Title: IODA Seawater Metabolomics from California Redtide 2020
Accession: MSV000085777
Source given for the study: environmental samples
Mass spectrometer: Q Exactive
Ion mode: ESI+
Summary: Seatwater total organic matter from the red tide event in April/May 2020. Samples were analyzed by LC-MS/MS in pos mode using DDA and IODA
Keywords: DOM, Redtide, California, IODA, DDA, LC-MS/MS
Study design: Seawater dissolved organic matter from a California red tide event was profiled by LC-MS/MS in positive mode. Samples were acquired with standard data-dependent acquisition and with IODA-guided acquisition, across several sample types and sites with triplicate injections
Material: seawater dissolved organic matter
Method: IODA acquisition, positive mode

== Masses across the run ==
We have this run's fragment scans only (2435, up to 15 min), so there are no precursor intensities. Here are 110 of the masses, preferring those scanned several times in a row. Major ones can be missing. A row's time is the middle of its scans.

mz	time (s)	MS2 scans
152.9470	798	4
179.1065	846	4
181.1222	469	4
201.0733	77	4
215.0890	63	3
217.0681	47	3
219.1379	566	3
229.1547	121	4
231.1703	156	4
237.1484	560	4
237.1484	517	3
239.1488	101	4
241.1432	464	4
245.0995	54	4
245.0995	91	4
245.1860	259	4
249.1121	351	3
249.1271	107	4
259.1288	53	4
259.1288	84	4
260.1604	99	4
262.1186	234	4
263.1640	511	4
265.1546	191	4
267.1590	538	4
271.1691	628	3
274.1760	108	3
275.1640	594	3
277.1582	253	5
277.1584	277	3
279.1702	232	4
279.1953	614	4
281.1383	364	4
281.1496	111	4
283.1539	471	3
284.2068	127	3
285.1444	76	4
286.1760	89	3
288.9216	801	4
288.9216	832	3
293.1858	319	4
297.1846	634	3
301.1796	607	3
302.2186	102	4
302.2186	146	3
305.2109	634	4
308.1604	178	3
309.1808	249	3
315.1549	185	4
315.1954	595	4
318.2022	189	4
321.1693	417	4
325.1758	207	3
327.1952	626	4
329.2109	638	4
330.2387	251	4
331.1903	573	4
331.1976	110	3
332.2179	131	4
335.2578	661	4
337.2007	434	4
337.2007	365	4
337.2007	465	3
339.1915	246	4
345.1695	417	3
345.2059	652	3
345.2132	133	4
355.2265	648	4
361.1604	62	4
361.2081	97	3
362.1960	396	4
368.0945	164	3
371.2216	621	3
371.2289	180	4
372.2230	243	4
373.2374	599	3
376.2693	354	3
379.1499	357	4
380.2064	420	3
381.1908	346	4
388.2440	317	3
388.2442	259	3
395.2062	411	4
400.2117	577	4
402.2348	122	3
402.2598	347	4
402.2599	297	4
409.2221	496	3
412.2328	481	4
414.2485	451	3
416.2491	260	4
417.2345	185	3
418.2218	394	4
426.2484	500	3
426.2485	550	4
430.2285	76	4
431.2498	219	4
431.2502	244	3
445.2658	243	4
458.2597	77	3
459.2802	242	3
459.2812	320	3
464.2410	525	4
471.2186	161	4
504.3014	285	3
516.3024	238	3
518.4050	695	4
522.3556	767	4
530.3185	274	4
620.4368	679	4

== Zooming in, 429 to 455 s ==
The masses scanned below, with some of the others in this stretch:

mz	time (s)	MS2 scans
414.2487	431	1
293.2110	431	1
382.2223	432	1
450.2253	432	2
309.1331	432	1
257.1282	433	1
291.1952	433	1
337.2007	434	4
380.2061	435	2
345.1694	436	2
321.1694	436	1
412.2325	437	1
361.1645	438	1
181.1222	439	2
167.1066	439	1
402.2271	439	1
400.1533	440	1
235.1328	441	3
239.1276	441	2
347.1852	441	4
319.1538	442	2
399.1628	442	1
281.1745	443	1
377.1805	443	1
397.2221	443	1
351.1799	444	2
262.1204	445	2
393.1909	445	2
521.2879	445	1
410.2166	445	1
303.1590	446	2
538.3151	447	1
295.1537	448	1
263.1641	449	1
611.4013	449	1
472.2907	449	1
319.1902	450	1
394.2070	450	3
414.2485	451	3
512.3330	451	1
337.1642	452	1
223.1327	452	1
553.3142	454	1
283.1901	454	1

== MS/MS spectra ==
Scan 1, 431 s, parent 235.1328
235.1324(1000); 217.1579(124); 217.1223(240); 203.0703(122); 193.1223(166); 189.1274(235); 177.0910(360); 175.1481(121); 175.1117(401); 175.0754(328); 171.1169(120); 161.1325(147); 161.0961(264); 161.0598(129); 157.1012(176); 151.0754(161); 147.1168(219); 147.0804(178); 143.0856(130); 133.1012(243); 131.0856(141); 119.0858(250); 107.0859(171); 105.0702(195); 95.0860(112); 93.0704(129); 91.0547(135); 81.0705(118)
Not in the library, but it fragments like Damsin (C=C1C(=O)OC2C1CCC(C)C1CCC(=O)C12C) offset by -14.0157 = -CH2. (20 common, 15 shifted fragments) That gives C14H18O3 ([M+H]+). The scaffold is a hypothesis.
Peaks: 235.1324 C14H19O3+ (precursor); 217.1223 C14H17O2+; 189.1274 C13H17O+; 177.0910 C11H13O2+; 175.1117 C12H15O+; 175.0754 C11H11O2+; 171.1169 C13H15+; 161.1325 C12H17+; 161.0961 C11H13O+; 161.0598 C10H9O2+; 157.1012 C12H13+; 147.1168 C11H15+; 147.0804 C10H11O+; 143.0856 C11H11+; 119.0858 C9H11+; 107.0859 C8H11+; 105.0702 C8H9+; 95.0860 C7H11+; 93.0704 C7H9+; 91.0547 C7H7+; 81.0705 C6H9+

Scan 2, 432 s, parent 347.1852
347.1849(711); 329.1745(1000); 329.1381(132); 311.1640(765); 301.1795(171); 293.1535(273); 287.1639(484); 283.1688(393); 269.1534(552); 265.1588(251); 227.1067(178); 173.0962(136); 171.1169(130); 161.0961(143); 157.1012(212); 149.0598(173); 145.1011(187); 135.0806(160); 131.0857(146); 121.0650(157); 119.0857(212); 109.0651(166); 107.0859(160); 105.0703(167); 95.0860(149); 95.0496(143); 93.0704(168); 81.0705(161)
The ion is C20H27O5+.
Peaks: 347.1849 C20H27O5+ (precursor); 329.1745 C20H25O4+; 311.1640 C20H23O3+; 301.1795 C19H25O3+; 293.1535 C20H21O2+; 287.1639 C18H23O3+; 283.1688 C19H23O2+; 269.1534 C18H21O2+; 265.1588 C19H21O+; 227.1067 C15H15O2+; 173.0962 C12H13O+; 171.1169 C13H15+; 161.0961 C11H13O+; 157.1012 C12H13+; 149.0598 C9H9O2+; 121.0650 C8H9O+; 119.0857 C9H11+; 109.0651 C7H9O+; 107.0859 C8H11+; 105.0703 C8H9+; 95.0860 C7H11+; 95.0496 C6H7O+; 93.0704 C7H9+; 81.0705 C6H9+

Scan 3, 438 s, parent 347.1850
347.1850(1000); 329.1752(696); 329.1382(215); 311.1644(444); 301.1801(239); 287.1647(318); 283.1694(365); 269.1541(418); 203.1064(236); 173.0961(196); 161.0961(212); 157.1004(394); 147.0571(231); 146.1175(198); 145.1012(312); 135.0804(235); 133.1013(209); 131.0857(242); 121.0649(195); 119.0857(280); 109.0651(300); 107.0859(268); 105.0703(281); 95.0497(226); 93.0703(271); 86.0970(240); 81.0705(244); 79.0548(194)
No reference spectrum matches. No formula scored well. Losses from the precursor: H2O to 329.1752, 2 H2O to 311.1644, C2H4O2 to 287.1647, CH2O2 + H2O to 283.1694. By mass alone: 146.1175 C7H16NO2+, 121.0649 C8H9O+, 119.0857 C9H11+, 109.0651 C7H9O+, 107.0859 C8H11+, 105.0703 C8H9+, 95.0497 C6H7O+, 93.0703 C7H9+.

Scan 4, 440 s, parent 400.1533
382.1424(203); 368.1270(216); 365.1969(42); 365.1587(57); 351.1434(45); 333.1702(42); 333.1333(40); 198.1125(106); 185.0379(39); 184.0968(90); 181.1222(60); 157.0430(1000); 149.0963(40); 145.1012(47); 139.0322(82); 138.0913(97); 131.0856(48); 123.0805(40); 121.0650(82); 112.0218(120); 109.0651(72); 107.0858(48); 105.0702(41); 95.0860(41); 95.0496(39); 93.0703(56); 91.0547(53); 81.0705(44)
Best ion formula, uncertain: C17H26N3O6S+.
Peaks: 382.1424 C17H24N3O5S+; 368.1270 C16H22N3O5S+; 198.1125 C10H16NO3+; 184.0968 C9H14NO3+; 181.1222 C11H17O2+; 157.0430 C6H9N2OS+; 139.0322 C6H7N2S+; 138.0913 C8H12NO+; 123.0805 C8H11O+; 121.0650 C8H9O+; 112.0218 C5H6NS+; 109.0651 C7H9O+; 107.0858 C8H11+; 105.0702 C8H9+; 95.0860 C7H11+; 93.0703 C7H9+; 91.0547 C7H7+; 81.0705 C6H9+

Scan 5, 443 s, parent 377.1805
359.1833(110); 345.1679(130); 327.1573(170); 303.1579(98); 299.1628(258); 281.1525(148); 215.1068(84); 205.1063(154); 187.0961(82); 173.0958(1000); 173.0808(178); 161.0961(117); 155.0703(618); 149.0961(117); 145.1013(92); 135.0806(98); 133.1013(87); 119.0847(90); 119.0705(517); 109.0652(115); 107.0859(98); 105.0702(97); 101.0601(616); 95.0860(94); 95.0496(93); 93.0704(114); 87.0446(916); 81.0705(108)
Likely formula C17H28O9 ([M+H]+, ion C17H29O9+).
Ranked candidates for C17H28O9 [M+H]+: 0.06 COC(=O)CC(C)OC(=O)CC(C)OC(=O)CC(C)OC(=O)CC(C)O (in silico); 0.04 COC(C)CC(=O)OC(C)CC(=O)OC(C)CC(=O)OC(C)CC(=O)O (in silico); 0.90 not listed
Peaks: 215.1068 C14H15O2+; 205.1063 C9H17O5+; 187.0961 C9H15O4+; 173.0958 C12H13O+; 173.0808 C8H13O4+; 161.0961 C11H13O+; 155.0703 C8H11O3+; 119.0847 C9H11+; 119.0705 C5H11O3+; 109.0652 C7H9O+; 107.0859 C8H11+; 105.0702 C8H9+; 101.0601 C5H9O2+; 95.0860 C7H11+; 95.0496 C6H7O+; 93.0704 C7H9+; 87.0446 C4H7O2+; 81.0705 C6H9+

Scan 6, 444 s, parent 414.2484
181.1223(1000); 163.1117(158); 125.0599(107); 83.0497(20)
Likely formula C21H32O7 ([M+NH4]+, ion C21H36NO7+).
Peaks: 181.1223 C11H17O2+; 163.1117 C11H15O+; 125.0599 C7H9O2+

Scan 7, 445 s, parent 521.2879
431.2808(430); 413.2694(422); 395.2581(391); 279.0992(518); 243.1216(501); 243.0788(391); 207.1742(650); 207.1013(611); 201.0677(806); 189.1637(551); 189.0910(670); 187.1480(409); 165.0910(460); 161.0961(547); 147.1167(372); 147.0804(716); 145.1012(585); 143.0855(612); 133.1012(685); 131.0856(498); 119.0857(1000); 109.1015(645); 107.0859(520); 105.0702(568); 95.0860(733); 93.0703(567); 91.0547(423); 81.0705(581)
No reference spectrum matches. Formula candidates: C25H46O9P+ 0.32. By mass alone: 165.0910 C10H13O2+, 147.1167 C11H15+, 143.0855 C11H11+, 119.0857 C9H11+, 109.1015 C8H13+, 107.0859 C8H11+, 105.0702 C8H9+, 95.0860 C7H11+, 93.0703 C7H9+, 91.0547 C7H7+. Commonly read as 91.0547 (benzyl or tropylium), though other structures fit.

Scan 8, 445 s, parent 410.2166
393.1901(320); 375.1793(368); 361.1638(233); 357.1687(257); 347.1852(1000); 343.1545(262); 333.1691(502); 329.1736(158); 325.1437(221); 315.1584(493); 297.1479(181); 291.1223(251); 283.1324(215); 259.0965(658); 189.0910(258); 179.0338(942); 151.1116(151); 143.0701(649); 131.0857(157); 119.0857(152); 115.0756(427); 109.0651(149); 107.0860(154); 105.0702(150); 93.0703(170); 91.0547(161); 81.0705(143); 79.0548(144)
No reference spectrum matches. Formula candidates: C21H32NO7+ 0.79. The first would be C21H28O7 as [M+NH4]+. If C21H32NO7+: fragment formulas: 393.1901 C21H29O7+, 375.1793 C21H27O6+, 361.1638 C20H25O6+, 347.1852 C20H27O5+, 343.1545 C20H23O5+, 333.1691 C19H25O5+, 325.1437 C20H21O4+, 315.1584 C19H23O4+, 297.1479 C19H21O3+, 291.1223 C16H19O5+, 283.1324 C18H19O3+, 189.0910 C12H13O2+, 179.0338 C9H7O4+, 151.1116 C10H15O+, 143.0701 C7H11O3+, 119.0857 C9H11+, 115.0756 C6H11O2+, 109.0651 C7H9O+, 107.0860 C8H11+, 105.0702 C8H9+, 93.0703 C7H9+, 91.0547 C7H7+, 81.0705 C6H9+, 79.0548 C6H7+. Losses from the precursor: NH3 to 393.1901, H2O + NH3 to 375.1793.

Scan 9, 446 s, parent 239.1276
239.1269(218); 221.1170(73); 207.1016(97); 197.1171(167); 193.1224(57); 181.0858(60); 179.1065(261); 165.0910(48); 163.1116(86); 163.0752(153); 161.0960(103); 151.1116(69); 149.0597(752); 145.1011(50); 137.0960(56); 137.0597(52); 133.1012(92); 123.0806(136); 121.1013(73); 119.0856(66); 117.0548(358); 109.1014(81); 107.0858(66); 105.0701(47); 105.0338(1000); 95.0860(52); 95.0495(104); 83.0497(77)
Likely formula C13H18O4 ([M+H]+, ion C13H19O4+).
Ranked candidates for C13H18O4 [M+H]+: 0.10 2-(2-ethoxyethoxy)ethyl benzoate, CCOCCOCCOC(=O)c1ccccc1; 0.90 not listed
Peaks: 239.1269 C13H19O4+ (precursor); 221.1170 C13H17O3+; 207.1016 C12H15O3+; 197.1171 C11H17O3+; 193.1224 C12H17O2+; 181.0858 C10H13O3+; 179.1065 C11H15O2+; 165.0910 C10H13O2+; 163.1116 C11H15O+; 163.0752 C10H11O2+; 161.0960 C11H13O+; 151.1116 C10H15O+; 149.0597 C9H9O2+; 137.0960 C9H13O+; 137.0597 C8H9O2+; 123.0806 C8H11O+; 119.0856 C9H11+; 117.0548 C5H9O3+; 109.1014 C8H13+; 107.0858 C8H11+; 105.0701 C8H9+; 105.0338 C7H5O+; 95.0860 C7H11+; 95.0495 C6H7O+; 83.0497 C5H7O+

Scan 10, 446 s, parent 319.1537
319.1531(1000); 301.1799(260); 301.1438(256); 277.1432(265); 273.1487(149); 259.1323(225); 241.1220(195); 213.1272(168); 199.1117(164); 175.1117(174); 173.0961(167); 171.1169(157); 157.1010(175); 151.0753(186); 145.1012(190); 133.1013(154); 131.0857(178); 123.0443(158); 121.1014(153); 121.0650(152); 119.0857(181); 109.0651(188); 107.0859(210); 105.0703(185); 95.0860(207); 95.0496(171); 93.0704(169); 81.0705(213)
The ion is C18H23O5+.
Peaks: 319.1531 C18H23O5+ (precursor); 301.1438 C18H21O4+; 277.1432 C16H21O4+; 273.1487 C17H21O3+; 259.1323 C16H19O3+; 241.1220 C16H17O2+; 213.1272 C15H17O+; 199.1117 C14H15O+; 175.1117 C12H15O+; 173.0961 C12H13O+; 171.1169 C13H15+; 157.1010 C12H13+; 151.0753 C9H11O2+; 123.0443 C7H7O2+; 121.0650 C8H9O+; 119.0857 C9H11+; 109.0651 C7H9O+; 107.0859 C8H11+; 105.0703 C8H9+; 95.0860 C7H11+; 95.0496 C6H7O+; 93.0704 C7H9+; 81.0705 C6H9+

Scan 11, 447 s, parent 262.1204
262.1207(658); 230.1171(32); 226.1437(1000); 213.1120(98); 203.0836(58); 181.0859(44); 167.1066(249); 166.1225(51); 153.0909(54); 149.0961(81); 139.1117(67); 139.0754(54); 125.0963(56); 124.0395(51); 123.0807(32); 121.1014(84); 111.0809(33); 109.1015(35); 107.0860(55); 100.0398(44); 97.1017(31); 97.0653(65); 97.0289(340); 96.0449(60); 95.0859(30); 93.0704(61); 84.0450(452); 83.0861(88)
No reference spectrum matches. No formula scored well. Losses from the precursor: HCl to 226.1437. By mass alone: 166.1225 C10H16NO+, 139.1117 C9H15O+, 139.0754 C8H11O2+, 125.0963 C8H13O+, 124.0395 C6H6NO2+, 107.0860 C8H11+, 97.0653 C6H9O+, 97.0289 C5H5O2+, 96.0449 C5H6NO+, 93.0704 C7H9+.

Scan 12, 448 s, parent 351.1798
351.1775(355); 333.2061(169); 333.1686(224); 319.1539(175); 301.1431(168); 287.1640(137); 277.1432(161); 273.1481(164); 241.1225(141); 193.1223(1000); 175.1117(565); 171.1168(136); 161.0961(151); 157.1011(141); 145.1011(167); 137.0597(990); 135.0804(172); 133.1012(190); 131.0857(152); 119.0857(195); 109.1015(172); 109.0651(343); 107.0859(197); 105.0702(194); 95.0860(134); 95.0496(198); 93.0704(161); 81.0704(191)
The ion is C19H27O6+.
Peaks: 351.1775 C19H27O6+ (precursor); 319.1539 C18H23O5+; 301.1431 C18H21O4+; 287.1640 C18H23O3+; 277.1432 C16H21O4+; 273.1481 C17H21O3+; 241.1225 C16H17O2+; 193.1223 C12H17O2+; 175.1117 C12H15O+; 171.1168 C13H15+; 161.0961 C11H13O+; 157.1011 C12H13+; 137.0597 C8H9O2+; 119.0857 C9H11+; 109.1015 C8H13+; 109.0651 C7H9O+; 107.0859 C8H11+; 105.0702 C8H9+; 95.0860 C7H11+; 95.0496 C6H7O+; 93.0704 C7H9+; 81.0704 C6H9+

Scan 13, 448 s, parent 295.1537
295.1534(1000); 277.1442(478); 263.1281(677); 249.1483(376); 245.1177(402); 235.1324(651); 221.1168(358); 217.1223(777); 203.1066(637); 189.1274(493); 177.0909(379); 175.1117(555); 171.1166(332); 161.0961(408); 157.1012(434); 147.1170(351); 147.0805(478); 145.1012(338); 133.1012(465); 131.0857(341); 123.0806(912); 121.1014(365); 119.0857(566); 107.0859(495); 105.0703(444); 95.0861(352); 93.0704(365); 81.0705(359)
Likely formula C16H22O5 ([M+H]+, ion C16H23O5+).
Peaks: 295.1534 C16H23O5+ (precursor); 277.1442 C16H21O4+; 263.1281 C15H19O4+; 249.1483 C15H21O3+; 245.1177 C15H17O3+; 235.1324 C14H19O3+; 221.1168 C13H17O3+; 217.1223 C14H17O2+; 203.1066 C13H15O2+; 189.1274 C13H17O+; 177.0909 C11H13O2+; 175.1117 C12H15O+; 171.1166 C13H15+; 161.0961 C11H13O+; 157.1012 C12H13+; 147.1170 C11H15+; 147.0805 C10H11O+; 123.0806 C8H11O+; 119.0857 C9H11+; 107.0859 C8H11+; 105.0703 C8H9+; 95.0861 C7H11+; 93.0704 C7H9+; 81.0705 C6H9+

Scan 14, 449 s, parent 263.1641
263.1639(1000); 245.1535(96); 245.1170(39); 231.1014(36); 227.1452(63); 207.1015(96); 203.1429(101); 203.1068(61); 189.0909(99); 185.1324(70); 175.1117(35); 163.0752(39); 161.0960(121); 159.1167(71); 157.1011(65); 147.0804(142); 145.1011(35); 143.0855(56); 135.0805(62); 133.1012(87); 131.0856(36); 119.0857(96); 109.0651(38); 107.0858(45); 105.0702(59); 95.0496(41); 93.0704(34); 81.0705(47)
The ion is C16H23O3+.
Peaks: 263.1639 C16H23O3+ (precursor); 245.1535 C16H21O2+; 207.1015 C12H15O3+; 203.1429 C14H19O+; 203.1068 C13H15O2+; 189.0909 C12H13O2+; 185.1324 C14H17+; 175.1117 C12H15O+; 163.0752 C10H11O2+; 161.0960 C11H13O+; 159.1167 C12H15+; 157.1011 C12H13+; 147.0804 C10H11O+; 143.0855 C11H11+; 119.0857 C9H11+; 109.0651 C7H9O+; 107.0858 C8H11+; 105.0702 C8H9+; 95.0496 C6H7O+; 93.0704 C7H9+; 81.0705 C6H9+

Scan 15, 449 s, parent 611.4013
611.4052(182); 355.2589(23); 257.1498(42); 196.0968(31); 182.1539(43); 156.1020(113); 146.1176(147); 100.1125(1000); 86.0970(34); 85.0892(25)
Best ion formula, uncertain: C31H55N4O8+.
Peaks: 611.4052 C31H55N4O8+ (precursor); 257.1498 C12H21N2O4+; 182.1539 C11H20NO+; 156.1020 C8H14NO2+; 146.1176 C7H16NO2+; 100.1125 C6H14N+

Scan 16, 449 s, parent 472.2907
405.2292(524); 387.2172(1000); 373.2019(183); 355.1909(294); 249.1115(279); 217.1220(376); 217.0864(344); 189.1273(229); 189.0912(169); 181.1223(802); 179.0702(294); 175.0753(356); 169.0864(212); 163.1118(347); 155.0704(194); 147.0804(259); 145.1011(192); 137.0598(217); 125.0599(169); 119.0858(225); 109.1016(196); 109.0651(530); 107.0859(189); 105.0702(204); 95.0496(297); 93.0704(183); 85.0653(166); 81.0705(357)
Likely formula C24H38O8 ([M+NH4]+, ion C24H42NO8+).
Peaks: 387.2172 C23H31O5+; 373.2019 C22H29O5+; 355.1909 C22H27O4+; 249.1115 C14H17O4+; 217.1220 C14H17O2+; 217.0864 C13H13O3+; 189.1273 C13H17O+; 189.0912 C12H13O2+; 181.1223 C11H17O2+; 179.0702 C10H11O3+; 175.0753 C11H11O2+; 169.0864 C9H13O3+; 163.1118 C11H15O+; 155.0704 C8H11O3+; 147.0804 C10H11O+; 137.0598 C8H9O2+; 125.0599 C7H9O2+; 119.0858 C9H11+; 109.1016 C8H13+; 109.0651 C7H9O+; 107.0859 C8H11+; 105.0702 C8H9+; 95.0496 C6H7O+; 93.0704 C7H9+; 85.0653 C5H9O+; 81.0705 C6H9+

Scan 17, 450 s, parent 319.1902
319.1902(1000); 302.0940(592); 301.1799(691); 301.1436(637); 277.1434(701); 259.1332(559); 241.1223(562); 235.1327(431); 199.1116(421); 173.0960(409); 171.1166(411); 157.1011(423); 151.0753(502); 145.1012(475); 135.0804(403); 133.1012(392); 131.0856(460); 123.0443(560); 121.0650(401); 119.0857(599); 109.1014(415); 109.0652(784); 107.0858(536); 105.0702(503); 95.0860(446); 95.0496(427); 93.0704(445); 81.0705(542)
The ion is C19H27O4+.
Peaks: 319.1902 C19H27O4+ (precursor); 301.1799 C19H25O3+; 277.1434 C16H21O4+; 259.1332 C16H19O3+; 241.1223 C16H17O2+; 235.1327 C14H19O3+; 199.1116 C14H15O+; 173.0960 C12H13O+; 171.1166 C13H15+; 157.1011 C12H13+; 151.0753 C9H11O2+; 123.0443 C7H7O2+; 121.0650 C8H9O+; 119.0857 C9H11+; 109.1014 C8H13+; 109.0652 C7H9O+; 107.0858 C8H11+; 105.0702 C8H9+; 95.0860 C7H11+; 95.0496 C6H7O+; 93.0704 C7H9+; 81.0705 C6H9+

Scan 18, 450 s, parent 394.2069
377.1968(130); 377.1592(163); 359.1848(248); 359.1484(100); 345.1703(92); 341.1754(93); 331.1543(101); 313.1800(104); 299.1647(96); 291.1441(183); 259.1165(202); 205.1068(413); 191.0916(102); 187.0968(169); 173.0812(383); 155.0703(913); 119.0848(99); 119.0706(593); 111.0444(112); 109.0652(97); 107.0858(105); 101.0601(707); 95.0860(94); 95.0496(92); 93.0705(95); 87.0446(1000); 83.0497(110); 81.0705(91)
Likely formula C17H28O9 ([M+NH4]+, ion C17H32NO9+). Class: Carboxylic acids and derivatives.
Peaks: 291.1441 C13H23O7+; 205.1068 C9H17O5+; 191.0916 C8H15O5+; 187.0968 C9H15O4+; 173.0812 C8H13O4+; 155.0703 C8H11O3+; 119.0848 C9H11+; 119.0706 C5H11O3+; 111.0444 C6H7O2+; 109.0652 C7H9O+; 107.0858 C8H11+; 101.0601 C5H9O2+; 95.0860 C7H11+; 95.0496 C6H7O+; 93.0705 C7H9+; 87.0446 C4H7O2+; 83.0497 C5H7O+; 81.0705 C6H9+

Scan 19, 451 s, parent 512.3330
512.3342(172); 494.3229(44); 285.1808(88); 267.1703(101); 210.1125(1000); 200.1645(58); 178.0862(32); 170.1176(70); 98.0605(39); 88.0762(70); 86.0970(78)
Best ion formula, uncertain: C26H46N3O7+.
Peaks: 512.3342 C26H46N3O7+ (precursor); 494.3229 C26H44N3O6+; 285.1808 C14H25N2O4+; 267.1703 C14H23N2O3+; 210.1125 C11H16NO3+; 200.1645 C11H22NO2+; 170.1176 C9H16NO2+; 88.0762 C4H10NO+; 86.0970 C5H12N+

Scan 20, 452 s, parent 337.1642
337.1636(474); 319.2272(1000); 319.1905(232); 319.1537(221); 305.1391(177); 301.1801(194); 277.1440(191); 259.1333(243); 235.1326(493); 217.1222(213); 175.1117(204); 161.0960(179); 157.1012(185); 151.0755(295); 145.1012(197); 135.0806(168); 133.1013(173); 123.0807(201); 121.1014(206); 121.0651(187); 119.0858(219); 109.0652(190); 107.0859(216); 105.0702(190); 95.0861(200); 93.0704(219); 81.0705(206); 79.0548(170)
Likely formula C18H24O6 ([M+H]+, ion C18H25O6+).
Peaks: 337.1636 C18H25O6+ (precursor); 319.1537 C18H23O5+; 305.1391 C17H21O5+; 277.1440 C16H21O4+; 259.1333 C16H19O3+; 235.1326 C14H19O3+; 217.1222 C14H17O2+; 175.1117 C12H15O+; 161.0960 C11H13O+; 157.1012 C12H13+; 151.0755 C9H11O2+; 123.0807 C8H11O+; 121.0651 C8H9O+; 119.0858 C9H11+; 109.0652 C7H9O+; 107.0859 C8H11+; 105.0702 C8H9+; 95.0861 C7H11+; 93.0704 C7H9+; 81.0705 C6H9+; 79.0548 C6H7+

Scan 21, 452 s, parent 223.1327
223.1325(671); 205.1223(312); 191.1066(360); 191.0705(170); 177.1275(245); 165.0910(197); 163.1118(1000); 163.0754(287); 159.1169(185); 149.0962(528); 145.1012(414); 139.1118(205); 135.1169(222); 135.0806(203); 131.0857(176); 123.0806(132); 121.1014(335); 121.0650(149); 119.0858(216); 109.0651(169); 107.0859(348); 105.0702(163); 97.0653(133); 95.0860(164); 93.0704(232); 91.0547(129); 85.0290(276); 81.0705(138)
The ion is C13H19O3+.
Peaks: 223.1325 C13H19O3+ (precursor); 205.1223 C13H17O2+; 191.1066 C12H15O2+; 177.1275 C12H17O+; 165.0910 C10H13O2+; 163.1118 C11H15O+; 163.0754 C10H11O2+; 159.1169 C12H15+; 139.1118 C9H15O+; 135.1169 C10H15+; 123.0806 C8H11O+; 121.0650 C8H9O+; 119.0858 C9H11+; 109.0651 C7H9O+; 107.0859 C8H11+; 105.0702 C8H9+; 97.0653 C6H9O+; 95.0860 C7H11+; 93.0704 C7H9+; 91.0547 C7H7+; 85.0290 C4H5O2+; 81.0705 C6H9+

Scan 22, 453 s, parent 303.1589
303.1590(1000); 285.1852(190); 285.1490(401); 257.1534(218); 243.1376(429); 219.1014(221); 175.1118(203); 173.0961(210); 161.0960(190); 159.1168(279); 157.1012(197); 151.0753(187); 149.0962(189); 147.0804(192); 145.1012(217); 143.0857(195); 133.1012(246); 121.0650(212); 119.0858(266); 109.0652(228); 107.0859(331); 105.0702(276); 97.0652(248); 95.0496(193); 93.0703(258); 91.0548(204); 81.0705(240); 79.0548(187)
The ion is C18H23O4+.
Peaks: 303.1590 C18H23O4+ (precursor); 285.1490 C18H21O3+; 257.1534 C17H21O2+; 243.1376 C16H19O2+; 219.1014 C13H15O3+; 175.1118 C12H15O+; 173.0961 C12H13O+; 161.0960 C11H13O+; 159.1168 C12H15+; 157.1012 C12H13+; 151.0753 C9H11O2+; 147.0804 C10H11O+; 143.0857 C11H11+; 121.0650 C8H9O+; 119.0858 C9H11+; 109.0652 C7H9O+; 107.0859 C8H11+; 105.0702 C8H9+; 97.0652 C6H9O+; 95.0496 C6H7O+; 93.0703 C7H9+; 91.0548 C7H7+; 81.0705 C6H9+; 79.0548 C6H7+

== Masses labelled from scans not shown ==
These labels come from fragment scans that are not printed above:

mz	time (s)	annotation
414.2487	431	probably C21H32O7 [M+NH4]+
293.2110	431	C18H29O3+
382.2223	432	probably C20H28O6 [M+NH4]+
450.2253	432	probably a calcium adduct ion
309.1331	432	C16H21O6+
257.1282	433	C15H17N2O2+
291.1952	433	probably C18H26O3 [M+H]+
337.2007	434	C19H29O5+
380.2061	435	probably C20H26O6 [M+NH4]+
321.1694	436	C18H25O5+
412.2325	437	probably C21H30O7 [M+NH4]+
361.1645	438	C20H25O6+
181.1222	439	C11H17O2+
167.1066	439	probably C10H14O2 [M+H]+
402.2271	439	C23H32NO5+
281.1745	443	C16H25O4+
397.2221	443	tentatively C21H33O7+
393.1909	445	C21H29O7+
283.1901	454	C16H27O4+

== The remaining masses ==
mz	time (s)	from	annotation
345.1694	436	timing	probably [M+H-H2O]+ of the molecule that gives 380.2061 (C20H26O6)
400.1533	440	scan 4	tentatively C17H26N3O6S+
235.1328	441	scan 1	probably C14H18O3 [M+H]+
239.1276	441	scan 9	probably C13H18O4 [M+H]+
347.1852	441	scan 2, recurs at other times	C20H27O5+ (perhaps background, or a peak's tail)
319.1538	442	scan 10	C18H23O5+
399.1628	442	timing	probably [M+Na]+ of the molecule that gives 377.1805 (C17H28O9)
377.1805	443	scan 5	probably C17H28O9 [M+H]+
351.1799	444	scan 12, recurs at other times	C19H27O6+ (perhaps background, or a peak's tail)
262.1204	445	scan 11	not assigned
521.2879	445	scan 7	not assigned
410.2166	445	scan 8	not assigned
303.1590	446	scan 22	C18H23O4+
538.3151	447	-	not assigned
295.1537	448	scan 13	probably C16H22O5 [M+H]+
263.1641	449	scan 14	C16H23O3+
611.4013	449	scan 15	tentatively C31H55N4O8+
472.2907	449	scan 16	probably C24H38O8 [M+NH4]+
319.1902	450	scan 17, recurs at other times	C19H27O4+ (perhaps background, or a peak's tail)
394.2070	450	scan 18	probably C17H28O9 [M+NH4]+
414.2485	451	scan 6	probably C21H32O7 [M+NH4]+
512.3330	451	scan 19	tentatively C26H46N3O7+
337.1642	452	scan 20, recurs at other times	probably C18H24O6 [M+H]+ (perhaps background, or a peak's tail)
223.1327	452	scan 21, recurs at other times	C13H19O3+ (perhaps background, or a peak's tail)
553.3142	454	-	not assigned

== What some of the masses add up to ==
- At 435 s, 2 masses probably come from one molecule, C20H26O6: 380.2061 [M+NH4]+ and 345.1694 [M+H-H2O]+.
- At 443 s, 2 masses probably come from one molecule, C17H28O9: 377.1805 [M+H]+ and 399.1628 [M+Na]+.